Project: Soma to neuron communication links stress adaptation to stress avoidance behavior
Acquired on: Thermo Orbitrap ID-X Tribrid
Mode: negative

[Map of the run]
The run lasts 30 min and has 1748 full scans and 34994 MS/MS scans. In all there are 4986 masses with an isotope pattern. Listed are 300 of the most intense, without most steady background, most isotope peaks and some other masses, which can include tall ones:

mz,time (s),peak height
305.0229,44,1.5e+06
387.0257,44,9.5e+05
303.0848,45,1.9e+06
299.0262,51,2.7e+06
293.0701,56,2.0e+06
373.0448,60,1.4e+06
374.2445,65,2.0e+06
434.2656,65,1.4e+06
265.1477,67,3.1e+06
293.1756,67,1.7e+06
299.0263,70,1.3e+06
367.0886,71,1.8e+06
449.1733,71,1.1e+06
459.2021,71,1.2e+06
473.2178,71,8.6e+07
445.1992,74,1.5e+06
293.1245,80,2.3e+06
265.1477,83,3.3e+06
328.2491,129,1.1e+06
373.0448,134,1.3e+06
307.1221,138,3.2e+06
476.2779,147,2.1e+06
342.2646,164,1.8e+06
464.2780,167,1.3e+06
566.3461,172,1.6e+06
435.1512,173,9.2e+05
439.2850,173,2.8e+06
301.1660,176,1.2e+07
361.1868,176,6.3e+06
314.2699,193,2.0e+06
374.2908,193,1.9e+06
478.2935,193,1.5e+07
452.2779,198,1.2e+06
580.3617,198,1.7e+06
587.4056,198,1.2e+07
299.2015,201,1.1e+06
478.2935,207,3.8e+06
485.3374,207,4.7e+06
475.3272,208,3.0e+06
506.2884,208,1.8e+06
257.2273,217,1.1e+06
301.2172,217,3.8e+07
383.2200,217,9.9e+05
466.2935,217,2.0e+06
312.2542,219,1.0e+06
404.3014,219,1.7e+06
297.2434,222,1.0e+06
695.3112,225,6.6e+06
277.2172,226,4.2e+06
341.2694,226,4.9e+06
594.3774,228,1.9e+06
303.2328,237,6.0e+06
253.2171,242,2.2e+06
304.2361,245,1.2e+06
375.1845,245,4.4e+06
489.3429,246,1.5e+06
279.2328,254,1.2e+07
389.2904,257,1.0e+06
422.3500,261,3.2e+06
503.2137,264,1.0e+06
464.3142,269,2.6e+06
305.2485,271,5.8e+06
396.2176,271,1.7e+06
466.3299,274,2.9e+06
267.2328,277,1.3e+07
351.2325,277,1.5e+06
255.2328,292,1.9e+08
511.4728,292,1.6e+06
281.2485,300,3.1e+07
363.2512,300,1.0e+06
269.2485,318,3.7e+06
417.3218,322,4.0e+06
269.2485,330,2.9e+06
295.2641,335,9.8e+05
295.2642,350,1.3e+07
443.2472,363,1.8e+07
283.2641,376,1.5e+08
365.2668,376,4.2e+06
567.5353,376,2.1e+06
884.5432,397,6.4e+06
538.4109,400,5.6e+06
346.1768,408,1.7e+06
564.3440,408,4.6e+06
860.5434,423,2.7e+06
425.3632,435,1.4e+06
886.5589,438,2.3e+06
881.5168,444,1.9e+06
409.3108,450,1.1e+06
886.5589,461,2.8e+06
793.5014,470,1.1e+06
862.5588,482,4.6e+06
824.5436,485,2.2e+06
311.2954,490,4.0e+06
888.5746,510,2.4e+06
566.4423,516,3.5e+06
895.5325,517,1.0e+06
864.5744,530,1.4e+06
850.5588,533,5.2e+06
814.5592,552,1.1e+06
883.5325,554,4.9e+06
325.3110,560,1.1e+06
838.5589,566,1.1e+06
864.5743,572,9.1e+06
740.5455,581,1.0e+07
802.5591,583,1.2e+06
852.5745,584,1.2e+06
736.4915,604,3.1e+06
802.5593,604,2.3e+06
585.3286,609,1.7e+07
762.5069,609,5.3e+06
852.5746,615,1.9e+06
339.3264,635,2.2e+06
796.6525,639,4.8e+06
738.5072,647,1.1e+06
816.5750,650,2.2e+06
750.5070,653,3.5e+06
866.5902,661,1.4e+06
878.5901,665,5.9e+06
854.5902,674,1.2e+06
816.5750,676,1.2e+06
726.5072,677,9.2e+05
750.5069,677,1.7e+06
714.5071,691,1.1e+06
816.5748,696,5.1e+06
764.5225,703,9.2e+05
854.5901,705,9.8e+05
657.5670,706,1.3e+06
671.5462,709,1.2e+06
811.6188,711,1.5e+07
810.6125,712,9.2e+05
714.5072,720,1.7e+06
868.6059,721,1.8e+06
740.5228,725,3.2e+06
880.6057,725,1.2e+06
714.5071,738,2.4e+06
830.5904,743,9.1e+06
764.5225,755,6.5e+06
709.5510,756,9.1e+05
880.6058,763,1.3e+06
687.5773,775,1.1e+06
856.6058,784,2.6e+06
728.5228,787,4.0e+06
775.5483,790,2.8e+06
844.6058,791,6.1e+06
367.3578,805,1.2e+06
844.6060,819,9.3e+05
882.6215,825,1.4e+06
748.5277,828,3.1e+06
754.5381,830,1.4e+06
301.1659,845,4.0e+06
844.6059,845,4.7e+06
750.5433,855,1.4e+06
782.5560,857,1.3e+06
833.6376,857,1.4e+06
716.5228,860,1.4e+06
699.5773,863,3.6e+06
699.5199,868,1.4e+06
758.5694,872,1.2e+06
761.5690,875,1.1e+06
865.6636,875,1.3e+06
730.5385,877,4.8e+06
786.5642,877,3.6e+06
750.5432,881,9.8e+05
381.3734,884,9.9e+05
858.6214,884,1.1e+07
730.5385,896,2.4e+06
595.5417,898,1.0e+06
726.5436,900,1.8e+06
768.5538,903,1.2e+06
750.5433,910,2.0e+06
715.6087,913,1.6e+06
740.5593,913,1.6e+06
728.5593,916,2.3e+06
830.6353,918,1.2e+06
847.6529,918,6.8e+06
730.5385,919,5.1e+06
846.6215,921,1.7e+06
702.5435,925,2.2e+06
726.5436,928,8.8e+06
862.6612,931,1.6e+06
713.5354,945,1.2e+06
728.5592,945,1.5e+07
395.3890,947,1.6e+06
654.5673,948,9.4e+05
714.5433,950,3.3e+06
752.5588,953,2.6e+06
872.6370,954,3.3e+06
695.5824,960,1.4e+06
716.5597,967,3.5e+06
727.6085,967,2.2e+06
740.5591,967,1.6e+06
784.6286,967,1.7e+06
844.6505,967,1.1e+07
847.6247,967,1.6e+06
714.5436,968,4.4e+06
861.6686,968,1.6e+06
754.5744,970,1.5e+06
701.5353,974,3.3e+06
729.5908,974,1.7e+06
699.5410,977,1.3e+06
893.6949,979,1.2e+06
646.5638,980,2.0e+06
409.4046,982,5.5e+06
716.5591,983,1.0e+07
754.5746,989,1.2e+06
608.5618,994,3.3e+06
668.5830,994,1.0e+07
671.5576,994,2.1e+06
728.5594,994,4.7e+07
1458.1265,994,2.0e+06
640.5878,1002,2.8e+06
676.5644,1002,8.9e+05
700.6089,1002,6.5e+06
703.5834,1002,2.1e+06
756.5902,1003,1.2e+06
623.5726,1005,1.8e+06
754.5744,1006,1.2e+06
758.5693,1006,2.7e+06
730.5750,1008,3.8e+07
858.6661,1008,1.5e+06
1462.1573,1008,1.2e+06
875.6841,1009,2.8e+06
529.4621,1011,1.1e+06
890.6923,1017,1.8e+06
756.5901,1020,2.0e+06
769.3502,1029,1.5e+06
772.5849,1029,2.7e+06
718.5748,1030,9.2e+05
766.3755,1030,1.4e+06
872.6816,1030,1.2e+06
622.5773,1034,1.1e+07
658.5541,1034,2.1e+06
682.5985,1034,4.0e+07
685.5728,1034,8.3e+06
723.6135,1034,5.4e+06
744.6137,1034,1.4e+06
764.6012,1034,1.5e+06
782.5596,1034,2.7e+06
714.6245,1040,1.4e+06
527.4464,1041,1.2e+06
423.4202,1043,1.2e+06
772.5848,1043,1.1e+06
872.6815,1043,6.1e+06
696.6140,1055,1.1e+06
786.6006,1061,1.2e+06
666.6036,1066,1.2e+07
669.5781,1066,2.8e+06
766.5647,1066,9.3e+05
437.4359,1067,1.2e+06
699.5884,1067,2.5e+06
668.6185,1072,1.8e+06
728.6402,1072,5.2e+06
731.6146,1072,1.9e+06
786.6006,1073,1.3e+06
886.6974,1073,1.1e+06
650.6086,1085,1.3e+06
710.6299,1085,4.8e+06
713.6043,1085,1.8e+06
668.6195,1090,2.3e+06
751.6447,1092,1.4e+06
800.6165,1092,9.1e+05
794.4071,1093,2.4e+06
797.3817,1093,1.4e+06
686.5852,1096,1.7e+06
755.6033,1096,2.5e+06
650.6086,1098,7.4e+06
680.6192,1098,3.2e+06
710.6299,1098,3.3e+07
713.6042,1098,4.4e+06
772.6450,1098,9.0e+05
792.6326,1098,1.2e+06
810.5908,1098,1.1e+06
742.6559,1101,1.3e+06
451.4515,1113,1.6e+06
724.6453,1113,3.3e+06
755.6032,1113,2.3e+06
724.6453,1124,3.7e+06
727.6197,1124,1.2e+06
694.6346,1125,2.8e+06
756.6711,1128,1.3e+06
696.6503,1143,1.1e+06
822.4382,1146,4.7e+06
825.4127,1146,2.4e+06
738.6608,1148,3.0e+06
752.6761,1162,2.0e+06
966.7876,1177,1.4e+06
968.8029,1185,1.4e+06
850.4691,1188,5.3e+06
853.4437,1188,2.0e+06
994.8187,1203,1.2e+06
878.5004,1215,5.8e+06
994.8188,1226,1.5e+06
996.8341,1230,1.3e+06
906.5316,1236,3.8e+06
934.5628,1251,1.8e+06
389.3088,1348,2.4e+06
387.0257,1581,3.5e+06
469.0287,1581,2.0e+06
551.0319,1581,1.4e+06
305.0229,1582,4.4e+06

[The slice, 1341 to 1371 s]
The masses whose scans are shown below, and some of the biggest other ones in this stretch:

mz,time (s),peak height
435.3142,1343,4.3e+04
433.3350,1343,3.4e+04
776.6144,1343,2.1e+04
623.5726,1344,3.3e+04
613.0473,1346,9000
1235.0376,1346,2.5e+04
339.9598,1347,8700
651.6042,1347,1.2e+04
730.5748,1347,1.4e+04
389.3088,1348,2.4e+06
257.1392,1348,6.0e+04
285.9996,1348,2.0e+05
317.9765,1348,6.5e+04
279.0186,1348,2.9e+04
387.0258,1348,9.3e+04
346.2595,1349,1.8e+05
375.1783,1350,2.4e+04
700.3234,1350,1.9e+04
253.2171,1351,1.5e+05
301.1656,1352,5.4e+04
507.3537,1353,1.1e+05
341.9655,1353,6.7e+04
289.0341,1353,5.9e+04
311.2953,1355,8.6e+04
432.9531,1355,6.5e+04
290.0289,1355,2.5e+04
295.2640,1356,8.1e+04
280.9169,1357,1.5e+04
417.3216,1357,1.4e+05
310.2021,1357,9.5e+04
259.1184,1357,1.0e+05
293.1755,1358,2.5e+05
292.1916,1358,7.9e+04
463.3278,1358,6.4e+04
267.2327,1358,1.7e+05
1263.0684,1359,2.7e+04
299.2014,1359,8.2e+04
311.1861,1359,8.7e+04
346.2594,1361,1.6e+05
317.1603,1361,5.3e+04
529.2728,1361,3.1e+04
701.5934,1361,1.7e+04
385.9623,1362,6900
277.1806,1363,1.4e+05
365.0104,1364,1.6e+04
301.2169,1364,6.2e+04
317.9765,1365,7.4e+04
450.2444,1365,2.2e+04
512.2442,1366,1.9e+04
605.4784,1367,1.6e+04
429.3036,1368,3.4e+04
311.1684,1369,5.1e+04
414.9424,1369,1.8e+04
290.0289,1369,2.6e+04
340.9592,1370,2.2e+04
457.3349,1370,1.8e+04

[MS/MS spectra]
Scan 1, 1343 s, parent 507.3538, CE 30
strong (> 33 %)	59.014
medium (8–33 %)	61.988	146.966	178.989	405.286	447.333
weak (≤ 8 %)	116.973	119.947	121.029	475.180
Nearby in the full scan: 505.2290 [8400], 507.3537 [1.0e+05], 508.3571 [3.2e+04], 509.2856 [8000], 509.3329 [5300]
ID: Mass differences fit C2H4O2 to 447.333. Formula candidates: C26H51O9-, score 0.71; C27H47N4O5-, score 0.08. Under C26H51O9-: assigned product ions: 447.333 C24H47O7-, 405.286 C21H41O7-, 121.029 C7H5O2-, 59.014 C2H3O2-. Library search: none.

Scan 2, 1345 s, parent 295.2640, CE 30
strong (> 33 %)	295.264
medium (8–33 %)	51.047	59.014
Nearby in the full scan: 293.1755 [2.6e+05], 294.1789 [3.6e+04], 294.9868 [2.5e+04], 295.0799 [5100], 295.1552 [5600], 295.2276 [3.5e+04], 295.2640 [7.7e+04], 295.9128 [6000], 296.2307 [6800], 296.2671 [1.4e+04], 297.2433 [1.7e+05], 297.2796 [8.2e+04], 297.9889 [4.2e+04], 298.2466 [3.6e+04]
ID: Ion formula probably C19H35O2-. A better scan would help confirm this. Estimated probability 0.83.
Candidates for C19H36O2 [M-H]-, with the chance of each: [(E)-heptadec-8-enyl] acetate, CCCCCCCCC=CCCCCCCCOC(C)=O: 4% | 11Z-Heptadecenyl acetate, CCCCCC=CCCCCCCCCCCOC(C)=O: 4% | [(E)-heptadec-12-enyl] acetate, CCCCC=CCCCCCCCCCCCOC(C)=O: 4% | something else: 88%
Assigned peaks: m/z 59.014 C2H3O2- | m/z 295.264 precursor

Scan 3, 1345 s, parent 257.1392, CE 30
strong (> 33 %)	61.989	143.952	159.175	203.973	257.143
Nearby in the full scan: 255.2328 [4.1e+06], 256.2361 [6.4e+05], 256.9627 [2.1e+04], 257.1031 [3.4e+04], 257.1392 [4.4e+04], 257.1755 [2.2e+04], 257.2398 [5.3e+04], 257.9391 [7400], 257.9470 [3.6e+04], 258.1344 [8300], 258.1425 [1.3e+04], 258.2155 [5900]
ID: Ion formula probably C13H21O5-. A better scan would help confirm this. The spectrum may be mixed.

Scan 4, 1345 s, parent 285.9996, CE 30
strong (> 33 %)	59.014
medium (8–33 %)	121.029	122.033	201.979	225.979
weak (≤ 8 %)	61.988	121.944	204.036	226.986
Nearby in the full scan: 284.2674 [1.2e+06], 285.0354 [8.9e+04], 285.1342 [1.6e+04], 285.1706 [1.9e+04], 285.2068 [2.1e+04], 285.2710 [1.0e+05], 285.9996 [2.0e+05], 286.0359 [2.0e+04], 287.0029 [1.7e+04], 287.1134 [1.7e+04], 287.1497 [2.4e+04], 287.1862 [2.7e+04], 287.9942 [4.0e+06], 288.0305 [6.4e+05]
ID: Mass differences fit C2H4O2 to 225.979. Formula candidates: C6H10ClN3O6P-, score 0.23; C7H10Cl2N3O5-, score 0.16; C5H10N3O7P2-, score 0.08. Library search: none.

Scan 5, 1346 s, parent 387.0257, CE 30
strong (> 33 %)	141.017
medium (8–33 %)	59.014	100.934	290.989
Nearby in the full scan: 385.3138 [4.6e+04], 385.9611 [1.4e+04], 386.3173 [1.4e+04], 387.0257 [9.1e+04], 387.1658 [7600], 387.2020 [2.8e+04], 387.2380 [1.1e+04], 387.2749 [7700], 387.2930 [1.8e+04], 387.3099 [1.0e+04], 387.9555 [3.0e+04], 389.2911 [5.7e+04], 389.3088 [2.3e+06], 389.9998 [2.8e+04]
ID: Likely salt cluster ion: C10H15O10Na4-. Estimated probability 0.89. The spectrum may be mixed.

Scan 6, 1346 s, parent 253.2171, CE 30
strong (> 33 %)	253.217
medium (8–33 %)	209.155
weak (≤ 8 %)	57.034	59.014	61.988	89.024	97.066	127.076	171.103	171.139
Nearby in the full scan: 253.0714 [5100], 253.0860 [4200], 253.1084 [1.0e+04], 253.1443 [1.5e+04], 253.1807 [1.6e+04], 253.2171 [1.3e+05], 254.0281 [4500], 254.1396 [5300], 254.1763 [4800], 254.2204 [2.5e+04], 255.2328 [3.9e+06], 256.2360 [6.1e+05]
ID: The ion is C16H29O2-. Estimated probability 0.97. Likely class: Fatty Acyls.
Assigned peaks: m/z 57.034 C3H5O- | m/z 59.014 C2H3O2- | m/z 97.066 C6H9O- | m/z 127.076 C7H11O2- | m/z 171.139 C10H19O2- loss of C6H10 | m/z 209.155 C13H21O2- loss of C3H8 | m/z 253.217 precursor

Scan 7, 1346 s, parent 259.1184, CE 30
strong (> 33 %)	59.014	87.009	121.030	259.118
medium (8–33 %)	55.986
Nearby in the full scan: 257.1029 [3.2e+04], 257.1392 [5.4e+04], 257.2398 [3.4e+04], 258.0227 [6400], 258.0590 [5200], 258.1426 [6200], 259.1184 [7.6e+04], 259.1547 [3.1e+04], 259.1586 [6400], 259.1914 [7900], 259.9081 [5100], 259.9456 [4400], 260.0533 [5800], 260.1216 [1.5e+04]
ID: The ion is C12H19O6-. Estimated probability 0.94.
Assigned peaks: m/z 59.014 C2H3O2- | m/z 87.009 C3H3O3- | m/z 121.030 C7H5O2- | m/z 259.118 precursor

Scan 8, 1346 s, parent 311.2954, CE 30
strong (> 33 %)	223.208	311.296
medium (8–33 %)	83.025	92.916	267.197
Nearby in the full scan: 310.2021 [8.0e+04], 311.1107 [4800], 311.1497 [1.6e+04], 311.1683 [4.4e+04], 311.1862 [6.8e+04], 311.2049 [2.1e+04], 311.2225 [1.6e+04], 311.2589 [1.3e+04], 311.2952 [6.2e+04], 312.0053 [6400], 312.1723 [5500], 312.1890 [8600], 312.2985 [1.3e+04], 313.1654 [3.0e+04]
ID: The ion is C20H39O2-. Estimated probability 1.00.
Assigned peaks: m/z 223.208 C15H27O- loss of C5H12O | m/z 311.296 precursor

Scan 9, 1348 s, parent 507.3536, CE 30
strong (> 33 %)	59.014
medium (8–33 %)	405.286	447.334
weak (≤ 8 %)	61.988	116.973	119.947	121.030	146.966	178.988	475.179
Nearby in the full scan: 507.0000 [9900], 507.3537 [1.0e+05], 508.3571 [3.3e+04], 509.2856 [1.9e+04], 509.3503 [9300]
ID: Mass differences fit C2H4O2 to 447.334. No formula scored well. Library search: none.

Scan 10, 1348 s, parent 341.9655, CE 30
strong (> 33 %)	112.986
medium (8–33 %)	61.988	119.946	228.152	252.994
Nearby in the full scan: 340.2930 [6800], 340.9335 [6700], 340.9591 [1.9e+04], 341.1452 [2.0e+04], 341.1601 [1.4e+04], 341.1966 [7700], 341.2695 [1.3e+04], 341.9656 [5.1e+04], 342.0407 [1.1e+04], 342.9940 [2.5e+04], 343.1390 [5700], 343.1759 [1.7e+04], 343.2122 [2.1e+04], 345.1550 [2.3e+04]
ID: Reads as inorganic or metal-containing ion. A better scan would help confirm this. Estimated probability 0.78.

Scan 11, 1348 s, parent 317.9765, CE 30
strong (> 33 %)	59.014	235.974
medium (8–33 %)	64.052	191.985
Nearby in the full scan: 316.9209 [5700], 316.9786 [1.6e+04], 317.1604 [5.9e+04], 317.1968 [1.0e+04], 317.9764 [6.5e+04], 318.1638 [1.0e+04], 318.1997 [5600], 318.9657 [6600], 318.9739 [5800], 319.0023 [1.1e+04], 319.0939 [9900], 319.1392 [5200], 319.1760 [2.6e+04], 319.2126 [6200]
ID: Likely salt cluster ion: C6H11NO8PNaK-. A better scan would help confirm this. Estimated probability 0.93.

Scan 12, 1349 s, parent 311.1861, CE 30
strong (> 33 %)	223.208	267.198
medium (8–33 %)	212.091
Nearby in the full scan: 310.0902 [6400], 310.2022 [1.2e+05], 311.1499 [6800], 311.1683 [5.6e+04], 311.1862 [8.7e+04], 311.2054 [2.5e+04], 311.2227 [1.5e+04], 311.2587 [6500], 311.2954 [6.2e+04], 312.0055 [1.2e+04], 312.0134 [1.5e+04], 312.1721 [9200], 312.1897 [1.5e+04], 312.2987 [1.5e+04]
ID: Ion C17H27O5-, likely [M-H]- of C17H28O5; structure open. The spectrum may be mixed.

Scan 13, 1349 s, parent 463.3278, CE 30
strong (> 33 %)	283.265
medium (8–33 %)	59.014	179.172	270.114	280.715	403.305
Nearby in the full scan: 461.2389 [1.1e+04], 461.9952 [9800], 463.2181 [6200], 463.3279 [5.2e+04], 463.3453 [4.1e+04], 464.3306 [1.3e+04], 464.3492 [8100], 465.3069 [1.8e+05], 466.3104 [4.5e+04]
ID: Ion formula probably C24H47O8-. This ion alone may not settle the call. Estimated probability 0.79.
Assigned peaks: m/z 59.014 C2H3O2- | m/z 283.265 C18H35O2- | m/z 403.305 C22H43O6- loss of C2H4O2

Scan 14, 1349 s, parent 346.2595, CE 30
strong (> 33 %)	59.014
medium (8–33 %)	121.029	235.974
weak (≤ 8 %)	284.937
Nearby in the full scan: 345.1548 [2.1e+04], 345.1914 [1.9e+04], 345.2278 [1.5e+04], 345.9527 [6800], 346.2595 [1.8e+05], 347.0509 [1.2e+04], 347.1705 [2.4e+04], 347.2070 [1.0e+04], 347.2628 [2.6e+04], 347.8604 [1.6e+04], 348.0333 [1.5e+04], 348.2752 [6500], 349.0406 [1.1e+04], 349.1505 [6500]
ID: The ion is C18H36NO5-. Estimated probability 0.98.
Candidates for C16H33NO3 [M+CH3COO]-, with the chance of each: Lauryl diethanolamide, CCCCCCCCCCCC(=O)N(CCO)CCO: 28% | N-[2-(2-hydroxyethoxy)ethyl]dodecanamide, CCCCCCCCCCCC(=O)NCCOCCO: 4% | something else: 68%
Assigned peaks: m/z 59.014 C2H3O2- | m/z 121.029 C7H5O2-

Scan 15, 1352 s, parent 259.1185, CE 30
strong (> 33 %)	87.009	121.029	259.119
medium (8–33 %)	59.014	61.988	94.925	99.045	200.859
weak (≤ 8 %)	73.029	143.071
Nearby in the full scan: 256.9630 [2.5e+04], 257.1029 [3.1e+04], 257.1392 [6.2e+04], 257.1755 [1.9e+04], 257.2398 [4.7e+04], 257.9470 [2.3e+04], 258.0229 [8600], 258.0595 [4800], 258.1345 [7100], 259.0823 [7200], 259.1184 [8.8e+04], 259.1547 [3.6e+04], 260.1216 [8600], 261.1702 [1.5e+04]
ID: The ion is C12H19O6-. Estimated probability 0.97.
Assigned peaks: m/z 59.014 C2H3O2- | m/z 73.029 C3H5O2- | m/z 87.009 C3H3O3- | m/z 99.045 C5H7O2- | m/z 121.029 C7H5O2- | m/z 143.071 C7H11O3- | m/z 259.119 precursor

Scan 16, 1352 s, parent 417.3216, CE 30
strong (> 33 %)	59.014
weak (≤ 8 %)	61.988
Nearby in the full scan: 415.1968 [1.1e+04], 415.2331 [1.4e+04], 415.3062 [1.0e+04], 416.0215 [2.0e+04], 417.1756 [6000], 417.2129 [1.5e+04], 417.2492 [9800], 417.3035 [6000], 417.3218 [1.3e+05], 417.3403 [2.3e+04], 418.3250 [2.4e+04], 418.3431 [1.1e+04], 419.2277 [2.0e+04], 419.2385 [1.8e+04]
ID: The ion is C23H45O6-. Estimated probability 0.97.
Assigned peaks: m/z 59.014 C2H3O2-

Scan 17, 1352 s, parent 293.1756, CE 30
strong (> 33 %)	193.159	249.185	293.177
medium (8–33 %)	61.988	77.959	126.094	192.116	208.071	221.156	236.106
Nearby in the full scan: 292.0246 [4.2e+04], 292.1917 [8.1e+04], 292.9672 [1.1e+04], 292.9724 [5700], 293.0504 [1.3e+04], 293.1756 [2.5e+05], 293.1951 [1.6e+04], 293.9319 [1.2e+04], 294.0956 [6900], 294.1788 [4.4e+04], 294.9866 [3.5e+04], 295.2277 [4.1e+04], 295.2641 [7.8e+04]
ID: The ion is C17H25O4-. Estimated probability 0.99.
Assigned peaks: m/z 193.159 C13H21O- | m/z 236.106 C13H16O4-• | m/z 249.185 C16H25O2- loss of CO2 | m/z 293.177 precursor

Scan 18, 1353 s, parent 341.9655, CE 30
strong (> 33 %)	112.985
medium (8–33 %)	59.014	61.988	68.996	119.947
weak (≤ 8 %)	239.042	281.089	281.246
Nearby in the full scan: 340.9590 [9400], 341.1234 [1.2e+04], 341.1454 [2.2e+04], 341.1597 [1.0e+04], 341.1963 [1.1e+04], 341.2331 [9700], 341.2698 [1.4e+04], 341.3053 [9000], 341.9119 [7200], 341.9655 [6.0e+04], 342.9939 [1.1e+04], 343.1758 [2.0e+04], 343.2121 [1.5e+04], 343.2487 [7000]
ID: Reads as inorganic or metal-containing ion. A better scan would help confirm this. Estimated probability 0.78.

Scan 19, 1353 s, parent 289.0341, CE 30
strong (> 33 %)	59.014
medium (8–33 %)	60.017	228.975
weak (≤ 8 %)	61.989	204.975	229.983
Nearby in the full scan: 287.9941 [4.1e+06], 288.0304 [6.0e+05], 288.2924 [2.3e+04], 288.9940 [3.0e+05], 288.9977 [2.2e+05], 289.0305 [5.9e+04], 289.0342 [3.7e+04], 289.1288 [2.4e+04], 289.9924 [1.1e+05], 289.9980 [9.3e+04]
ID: Formula candidates: C14H9O7-, score 0.16; C9H10ClN4O5-, score 0.13. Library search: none. The spectrum may be mixed.

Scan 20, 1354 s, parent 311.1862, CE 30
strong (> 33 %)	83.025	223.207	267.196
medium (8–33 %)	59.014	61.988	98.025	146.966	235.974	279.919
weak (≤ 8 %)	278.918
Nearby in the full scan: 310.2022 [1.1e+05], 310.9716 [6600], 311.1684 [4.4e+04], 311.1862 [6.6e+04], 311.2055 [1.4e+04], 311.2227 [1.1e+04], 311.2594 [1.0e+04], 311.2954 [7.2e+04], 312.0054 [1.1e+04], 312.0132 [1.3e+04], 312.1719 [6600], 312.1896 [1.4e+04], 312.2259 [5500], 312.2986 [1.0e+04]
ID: Ion formula probably C17H27O5-. Estimated probability 0.85. The spectrum may be mixed.
Assigned peaks: m/z 59.014 C2H3O2- | m/z 223.207 C15H27O- loss of C2O4 | m/z 267.196 C16H27O3- loss of CO2

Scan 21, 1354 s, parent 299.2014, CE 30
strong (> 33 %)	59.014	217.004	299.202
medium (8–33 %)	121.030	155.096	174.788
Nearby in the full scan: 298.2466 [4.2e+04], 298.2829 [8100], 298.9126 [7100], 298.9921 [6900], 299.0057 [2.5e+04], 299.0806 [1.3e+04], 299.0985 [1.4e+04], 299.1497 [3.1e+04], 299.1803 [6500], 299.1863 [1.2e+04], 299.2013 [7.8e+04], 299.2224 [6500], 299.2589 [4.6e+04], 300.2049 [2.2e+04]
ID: Ion formula probably C20H27O2-. A better scan would help confirm this. The spectrum may be mixed.

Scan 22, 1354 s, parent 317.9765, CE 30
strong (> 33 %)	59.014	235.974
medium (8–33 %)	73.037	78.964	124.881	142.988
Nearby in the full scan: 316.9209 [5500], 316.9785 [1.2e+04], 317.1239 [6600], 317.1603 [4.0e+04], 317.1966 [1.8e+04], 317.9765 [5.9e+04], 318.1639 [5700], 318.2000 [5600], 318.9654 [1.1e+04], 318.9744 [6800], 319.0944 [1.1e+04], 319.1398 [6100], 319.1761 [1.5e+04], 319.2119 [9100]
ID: Likely salt cluster ion: C6H11NO8PNaK-. A better scan would help confirm this. Estimated probability 0.93.

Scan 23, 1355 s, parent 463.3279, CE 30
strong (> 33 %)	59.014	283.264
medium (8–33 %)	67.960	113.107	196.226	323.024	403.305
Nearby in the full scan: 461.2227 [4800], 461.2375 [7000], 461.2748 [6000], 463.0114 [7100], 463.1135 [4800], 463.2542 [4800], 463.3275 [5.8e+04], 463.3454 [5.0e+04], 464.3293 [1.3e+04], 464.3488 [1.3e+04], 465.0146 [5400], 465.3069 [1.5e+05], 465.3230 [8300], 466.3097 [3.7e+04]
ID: Ion formula probably C24H47O8-. This ion alone may not settle the call. Estimated probability 0.69. The spectrum may be mixed.
Assigned peaks: m/z 59.014 C2H3O2- | m/z 283.264 C18H35O2- | m/z 403.305 C22H43O6- loss of C2H4O2

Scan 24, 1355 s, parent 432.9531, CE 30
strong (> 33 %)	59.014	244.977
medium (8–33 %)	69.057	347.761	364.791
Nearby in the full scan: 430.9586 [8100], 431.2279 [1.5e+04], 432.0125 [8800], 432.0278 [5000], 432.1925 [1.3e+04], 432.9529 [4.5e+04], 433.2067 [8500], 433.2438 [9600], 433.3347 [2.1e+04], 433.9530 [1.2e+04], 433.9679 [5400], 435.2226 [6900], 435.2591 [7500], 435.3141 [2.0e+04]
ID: Reads as inorganic or metal-containing ion. Estimated probability 0.65. The spectrum may be mixed.

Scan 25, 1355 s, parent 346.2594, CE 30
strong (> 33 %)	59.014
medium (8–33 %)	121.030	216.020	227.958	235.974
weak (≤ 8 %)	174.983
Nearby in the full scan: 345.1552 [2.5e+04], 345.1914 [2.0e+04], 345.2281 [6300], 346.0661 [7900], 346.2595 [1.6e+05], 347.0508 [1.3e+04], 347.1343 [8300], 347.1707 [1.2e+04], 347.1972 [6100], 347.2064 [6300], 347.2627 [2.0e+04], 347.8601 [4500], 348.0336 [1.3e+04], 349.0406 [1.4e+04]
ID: The ion is C18H36NO5-. Estimated probability 0.98.
Candidates for C16H33NO3 [M+CH3COO]-, with the chance of each: Lauryl diethanolamide, CCCCCCCCCCCC(=O)N(CCO)CCO: 28% | N-[2-(2-hydroxyethoxy)ethyl]dodecanamide, CCCCCCCCCCCC(=O)NCCOCCO: 4% | something else: 68%
Assigned peaks: m/z 59.014 C2H3O2- | m/z 121.030 C7H5O2-

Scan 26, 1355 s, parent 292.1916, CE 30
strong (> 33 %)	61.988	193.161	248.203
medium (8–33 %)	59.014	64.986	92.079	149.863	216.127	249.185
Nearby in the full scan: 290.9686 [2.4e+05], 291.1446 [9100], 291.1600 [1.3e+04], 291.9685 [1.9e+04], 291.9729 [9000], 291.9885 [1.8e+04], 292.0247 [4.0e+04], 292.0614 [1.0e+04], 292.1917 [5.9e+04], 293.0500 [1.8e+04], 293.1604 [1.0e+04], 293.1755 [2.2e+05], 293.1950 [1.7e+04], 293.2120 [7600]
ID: Ion formula probably C17H26NO3-. This ion alone may not settle the call. Estimated probability 0.72. The spectrum may be mixed.
Assigned peaks: m/z 59.014 C2H3O2- | m/z 193.161 C13H21O- loss of C4H5NO2 | m/z 249.185 C16H25O2- loss of HNCO

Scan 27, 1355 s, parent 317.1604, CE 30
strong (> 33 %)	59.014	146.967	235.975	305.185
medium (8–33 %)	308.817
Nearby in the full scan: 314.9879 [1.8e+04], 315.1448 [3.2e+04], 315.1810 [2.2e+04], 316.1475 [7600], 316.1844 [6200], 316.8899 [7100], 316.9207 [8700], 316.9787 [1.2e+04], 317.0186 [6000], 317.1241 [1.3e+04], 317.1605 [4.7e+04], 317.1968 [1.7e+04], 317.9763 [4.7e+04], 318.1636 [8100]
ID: Ion formula probably C15H25O7-. A better scan would help confirm this. Much of the strong signal is not assigned to this ion. The spectrum may be mixed.

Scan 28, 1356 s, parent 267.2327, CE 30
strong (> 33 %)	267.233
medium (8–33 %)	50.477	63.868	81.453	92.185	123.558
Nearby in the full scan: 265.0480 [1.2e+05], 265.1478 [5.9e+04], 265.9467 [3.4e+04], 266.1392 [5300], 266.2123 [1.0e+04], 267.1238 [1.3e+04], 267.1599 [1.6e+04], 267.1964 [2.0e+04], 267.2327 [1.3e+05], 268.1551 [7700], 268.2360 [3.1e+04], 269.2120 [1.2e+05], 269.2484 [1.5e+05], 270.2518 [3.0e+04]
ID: Ion formula probably C17H31O2-. A better scan would help confirm this.

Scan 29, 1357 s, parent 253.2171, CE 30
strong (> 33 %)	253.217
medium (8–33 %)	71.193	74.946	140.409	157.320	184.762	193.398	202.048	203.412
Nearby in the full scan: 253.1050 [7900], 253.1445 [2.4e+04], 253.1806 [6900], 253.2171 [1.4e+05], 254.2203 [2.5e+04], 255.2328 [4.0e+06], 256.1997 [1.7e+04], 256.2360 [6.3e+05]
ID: Ion formula probably C16H29O2-. A better scan would help confirm this.

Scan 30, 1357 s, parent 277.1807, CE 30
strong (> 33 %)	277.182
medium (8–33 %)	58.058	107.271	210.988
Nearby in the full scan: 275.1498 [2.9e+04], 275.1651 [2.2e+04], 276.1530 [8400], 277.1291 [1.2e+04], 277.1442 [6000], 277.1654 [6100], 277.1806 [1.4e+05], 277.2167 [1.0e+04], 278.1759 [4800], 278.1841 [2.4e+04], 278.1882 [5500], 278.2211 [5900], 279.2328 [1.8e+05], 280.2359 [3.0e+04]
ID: The ion is C17H25O3-. A better scan would help confirm this.

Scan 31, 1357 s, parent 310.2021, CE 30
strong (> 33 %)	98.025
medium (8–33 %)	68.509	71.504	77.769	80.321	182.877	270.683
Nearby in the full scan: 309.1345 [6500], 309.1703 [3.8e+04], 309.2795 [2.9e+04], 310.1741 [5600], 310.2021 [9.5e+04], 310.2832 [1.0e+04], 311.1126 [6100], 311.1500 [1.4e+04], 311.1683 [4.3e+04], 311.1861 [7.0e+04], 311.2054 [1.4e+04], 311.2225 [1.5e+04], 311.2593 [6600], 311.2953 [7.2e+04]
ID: The ion is C17H28NO4-. A better scan would help confirm this. Much of the strong signal is not assigned to this ion.

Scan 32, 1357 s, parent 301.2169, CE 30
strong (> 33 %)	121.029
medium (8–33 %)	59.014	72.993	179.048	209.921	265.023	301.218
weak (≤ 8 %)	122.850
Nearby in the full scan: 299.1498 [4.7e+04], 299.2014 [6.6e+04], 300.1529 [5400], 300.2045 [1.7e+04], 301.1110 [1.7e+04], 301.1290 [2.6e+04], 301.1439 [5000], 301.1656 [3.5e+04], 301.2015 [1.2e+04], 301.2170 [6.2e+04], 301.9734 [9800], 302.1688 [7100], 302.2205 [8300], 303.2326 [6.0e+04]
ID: The ion is C20H29O2-. A better scan would help confirm this. Estimated probability 0.97. The spectrum may be mixed.
Assigned peaks: m/z 59.014 C2H3O2- | m/z 121.029 C7H5O2- | m/z 301.218 precursor

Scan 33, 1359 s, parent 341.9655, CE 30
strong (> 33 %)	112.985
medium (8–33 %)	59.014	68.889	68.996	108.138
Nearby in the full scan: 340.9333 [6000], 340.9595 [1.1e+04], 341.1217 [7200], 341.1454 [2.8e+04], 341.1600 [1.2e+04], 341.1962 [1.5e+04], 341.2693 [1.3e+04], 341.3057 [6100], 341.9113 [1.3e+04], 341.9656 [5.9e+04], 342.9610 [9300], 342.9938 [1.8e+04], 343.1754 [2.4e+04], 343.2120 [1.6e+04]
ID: Reads as inorganic or metal-containing ion. A better scan would help confirm this. Estimated probability 0.78.

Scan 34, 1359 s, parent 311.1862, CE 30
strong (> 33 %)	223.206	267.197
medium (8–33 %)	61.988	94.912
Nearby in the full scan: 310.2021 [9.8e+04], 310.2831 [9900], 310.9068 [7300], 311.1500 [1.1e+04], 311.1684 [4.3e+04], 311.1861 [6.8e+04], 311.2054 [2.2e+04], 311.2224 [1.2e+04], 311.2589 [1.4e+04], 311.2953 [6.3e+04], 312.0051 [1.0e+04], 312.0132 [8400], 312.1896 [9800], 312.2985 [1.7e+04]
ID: Ion formula probably C17H27O5-. Estimated probability 0.61. The spectrum may be mixed.
Assigned peaks: m/z 223.206 C15H27O- loss of C2O4 | m/z 267.197 C16H27O3- loss of CO2

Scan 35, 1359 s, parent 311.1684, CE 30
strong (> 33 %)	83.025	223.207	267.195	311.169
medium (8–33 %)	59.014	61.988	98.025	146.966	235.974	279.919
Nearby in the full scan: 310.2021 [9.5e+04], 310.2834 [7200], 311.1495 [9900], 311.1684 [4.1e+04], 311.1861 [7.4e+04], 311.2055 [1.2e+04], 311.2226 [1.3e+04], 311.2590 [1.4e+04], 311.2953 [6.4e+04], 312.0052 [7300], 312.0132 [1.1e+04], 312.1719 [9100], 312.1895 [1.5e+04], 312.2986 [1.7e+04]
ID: No formula scored well. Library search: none. The spectrum may be mixed.

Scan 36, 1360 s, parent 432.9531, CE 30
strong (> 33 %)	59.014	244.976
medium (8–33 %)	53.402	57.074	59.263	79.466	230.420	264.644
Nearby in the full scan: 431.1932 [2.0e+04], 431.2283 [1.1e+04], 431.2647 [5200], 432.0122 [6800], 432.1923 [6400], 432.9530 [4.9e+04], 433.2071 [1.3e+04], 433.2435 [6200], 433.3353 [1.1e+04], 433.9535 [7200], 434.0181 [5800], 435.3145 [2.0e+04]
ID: Reads as inorganic or metal-containing ion. A better scan would help confirm this. Estimated probability 0.78.

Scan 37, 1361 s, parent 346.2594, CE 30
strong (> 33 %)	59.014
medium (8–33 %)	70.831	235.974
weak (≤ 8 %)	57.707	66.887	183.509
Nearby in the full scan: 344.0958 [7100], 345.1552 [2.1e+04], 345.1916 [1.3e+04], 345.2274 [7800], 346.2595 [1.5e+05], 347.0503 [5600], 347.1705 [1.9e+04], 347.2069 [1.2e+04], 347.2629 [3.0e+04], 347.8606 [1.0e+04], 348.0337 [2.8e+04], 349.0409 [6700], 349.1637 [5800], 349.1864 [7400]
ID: The ion is C18H36NO5-. Estimated probability 0.97.
Assigned peaks: m/z 59.014 C2H3O2-

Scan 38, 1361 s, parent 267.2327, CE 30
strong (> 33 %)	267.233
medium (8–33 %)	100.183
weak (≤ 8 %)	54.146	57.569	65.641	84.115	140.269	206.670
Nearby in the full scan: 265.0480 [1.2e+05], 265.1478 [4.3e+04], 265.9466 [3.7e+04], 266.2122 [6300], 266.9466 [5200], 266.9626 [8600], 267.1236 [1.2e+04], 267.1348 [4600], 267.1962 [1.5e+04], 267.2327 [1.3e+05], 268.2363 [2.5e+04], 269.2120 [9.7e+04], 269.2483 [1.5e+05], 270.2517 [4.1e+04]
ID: Ion formula probably C17H31O2-. A better scan would help confirm this.

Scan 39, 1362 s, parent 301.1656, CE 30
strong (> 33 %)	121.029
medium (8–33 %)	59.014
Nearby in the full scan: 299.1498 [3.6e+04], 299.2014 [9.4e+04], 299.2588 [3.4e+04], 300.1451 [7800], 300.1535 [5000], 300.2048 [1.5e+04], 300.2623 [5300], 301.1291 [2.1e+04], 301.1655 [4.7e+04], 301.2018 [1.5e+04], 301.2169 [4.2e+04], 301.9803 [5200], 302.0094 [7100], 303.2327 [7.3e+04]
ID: Ion formula probably C15H25O6-. A better scan would help confirm this. Estimated probability 0.83. The spectrum may be mixed.
Assigned peaks: m/z 59.014 C2H3O2- | m/z 121.029 C7H5O2-

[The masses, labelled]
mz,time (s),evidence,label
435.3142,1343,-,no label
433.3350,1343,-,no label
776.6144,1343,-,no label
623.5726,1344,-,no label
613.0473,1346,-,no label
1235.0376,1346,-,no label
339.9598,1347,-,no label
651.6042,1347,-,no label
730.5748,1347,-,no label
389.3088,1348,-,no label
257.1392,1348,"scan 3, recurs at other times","tentatively C13H21O5- (the spectrum may be mixed) (perhaps background, or a peak's tail)"
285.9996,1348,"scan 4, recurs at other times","no label (perhaps background, or a peak's tail)"
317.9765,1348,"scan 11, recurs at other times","probably a salt cluster ion (perhaps background, or a peak's tail)"
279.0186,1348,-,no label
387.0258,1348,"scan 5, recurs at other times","probably a salt cluster ion (perhaps background, or a peak's tail)"
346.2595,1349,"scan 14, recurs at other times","C18H36NO5- (perhaps background, or a peak's tail)"
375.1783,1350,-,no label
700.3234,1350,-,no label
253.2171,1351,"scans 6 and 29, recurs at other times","C16H29O2- (perhaps background, or a peak's tail)"
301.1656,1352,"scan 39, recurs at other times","tentatively C15H25O6- (the spectrum may be mixed) (perhaps background, or a peak's tail)"
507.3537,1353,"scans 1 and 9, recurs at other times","no label (perhaps background, or a peak's tail)"
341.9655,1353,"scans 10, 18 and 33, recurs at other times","probably an inorganic or metal-containing ion (perhaps background, or a peak's tail)"
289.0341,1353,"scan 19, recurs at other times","no label (perhaps background, or a peak's tail)"
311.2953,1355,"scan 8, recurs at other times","C20H39O2- (perhaps background, or a peak's tail)"
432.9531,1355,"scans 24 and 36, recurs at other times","probably an inorganic or metal-containing ion (perhaps background, or a peak's tail)"
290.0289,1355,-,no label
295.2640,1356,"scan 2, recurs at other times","tentatively C19H35O2- (perhaps background, or a peak's tail)"
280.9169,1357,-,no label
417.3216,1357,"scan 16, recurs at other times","C23H45O6- (perhaps background, or a peak's tail)"
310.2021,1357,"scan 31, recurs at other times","probably C17H28NO4- (the spectrum may be mixed) (perhaps background, or a peak's tail)"
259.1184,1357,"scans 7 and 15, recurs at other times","C12H19O6- (perhaps background, or a peak's tail)"
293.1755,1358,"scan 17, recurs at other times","C17H25O4- (perhaps background, or a peak's tail)"
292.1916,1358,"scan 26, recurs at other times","tentatively C17H26NO3- (the spectrum may be mixed) (perhaps background, or a peak's tail)"
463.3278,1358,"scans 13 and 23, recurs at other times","tentatively C24H47O8- (perhaps background, or a peak's tail)"
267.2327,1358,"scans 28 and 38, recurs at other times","tentatively C17H31O2- (perhaps background, or a peak's tail)"
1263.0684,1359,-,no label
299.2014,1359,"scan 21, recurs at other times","tentatively C20H27O2- (the spectrum may be mixed) (perhaps background, or a peak's tail)"
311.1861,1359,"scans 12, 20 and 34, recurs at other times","probably C17H28O5 [M-H]- (the spectrum may be mixed) (perhaps background, or a peak's tail)"
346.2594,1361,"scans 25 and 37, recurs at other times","C18H36NO5- (perhaps background, or a peak's tail)"
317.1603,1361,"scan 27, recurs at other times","tentatively C15H25O7- (the spectrum may be mixed) (perhaps background, or a peak's tail)"
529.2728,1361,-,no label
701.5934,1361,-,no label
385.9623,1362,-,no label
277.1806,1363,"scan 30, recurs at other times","probably C17H25O3- (perhaps background, or a peak's tail)"
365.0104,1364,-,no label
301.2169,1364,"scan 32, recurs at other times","probably C20H29O2- (the spectrum may be mixed) (perhaps background, or a peak's tail)"
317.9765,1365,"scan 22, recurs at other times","probably a salt cluster ion (perhaps background, or a peak's tail)"
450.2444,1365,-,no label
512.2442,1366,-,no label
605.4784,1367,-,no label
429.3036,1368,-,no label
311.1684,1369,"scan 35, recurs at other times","no label (perhaps background, or a peak's tail)"
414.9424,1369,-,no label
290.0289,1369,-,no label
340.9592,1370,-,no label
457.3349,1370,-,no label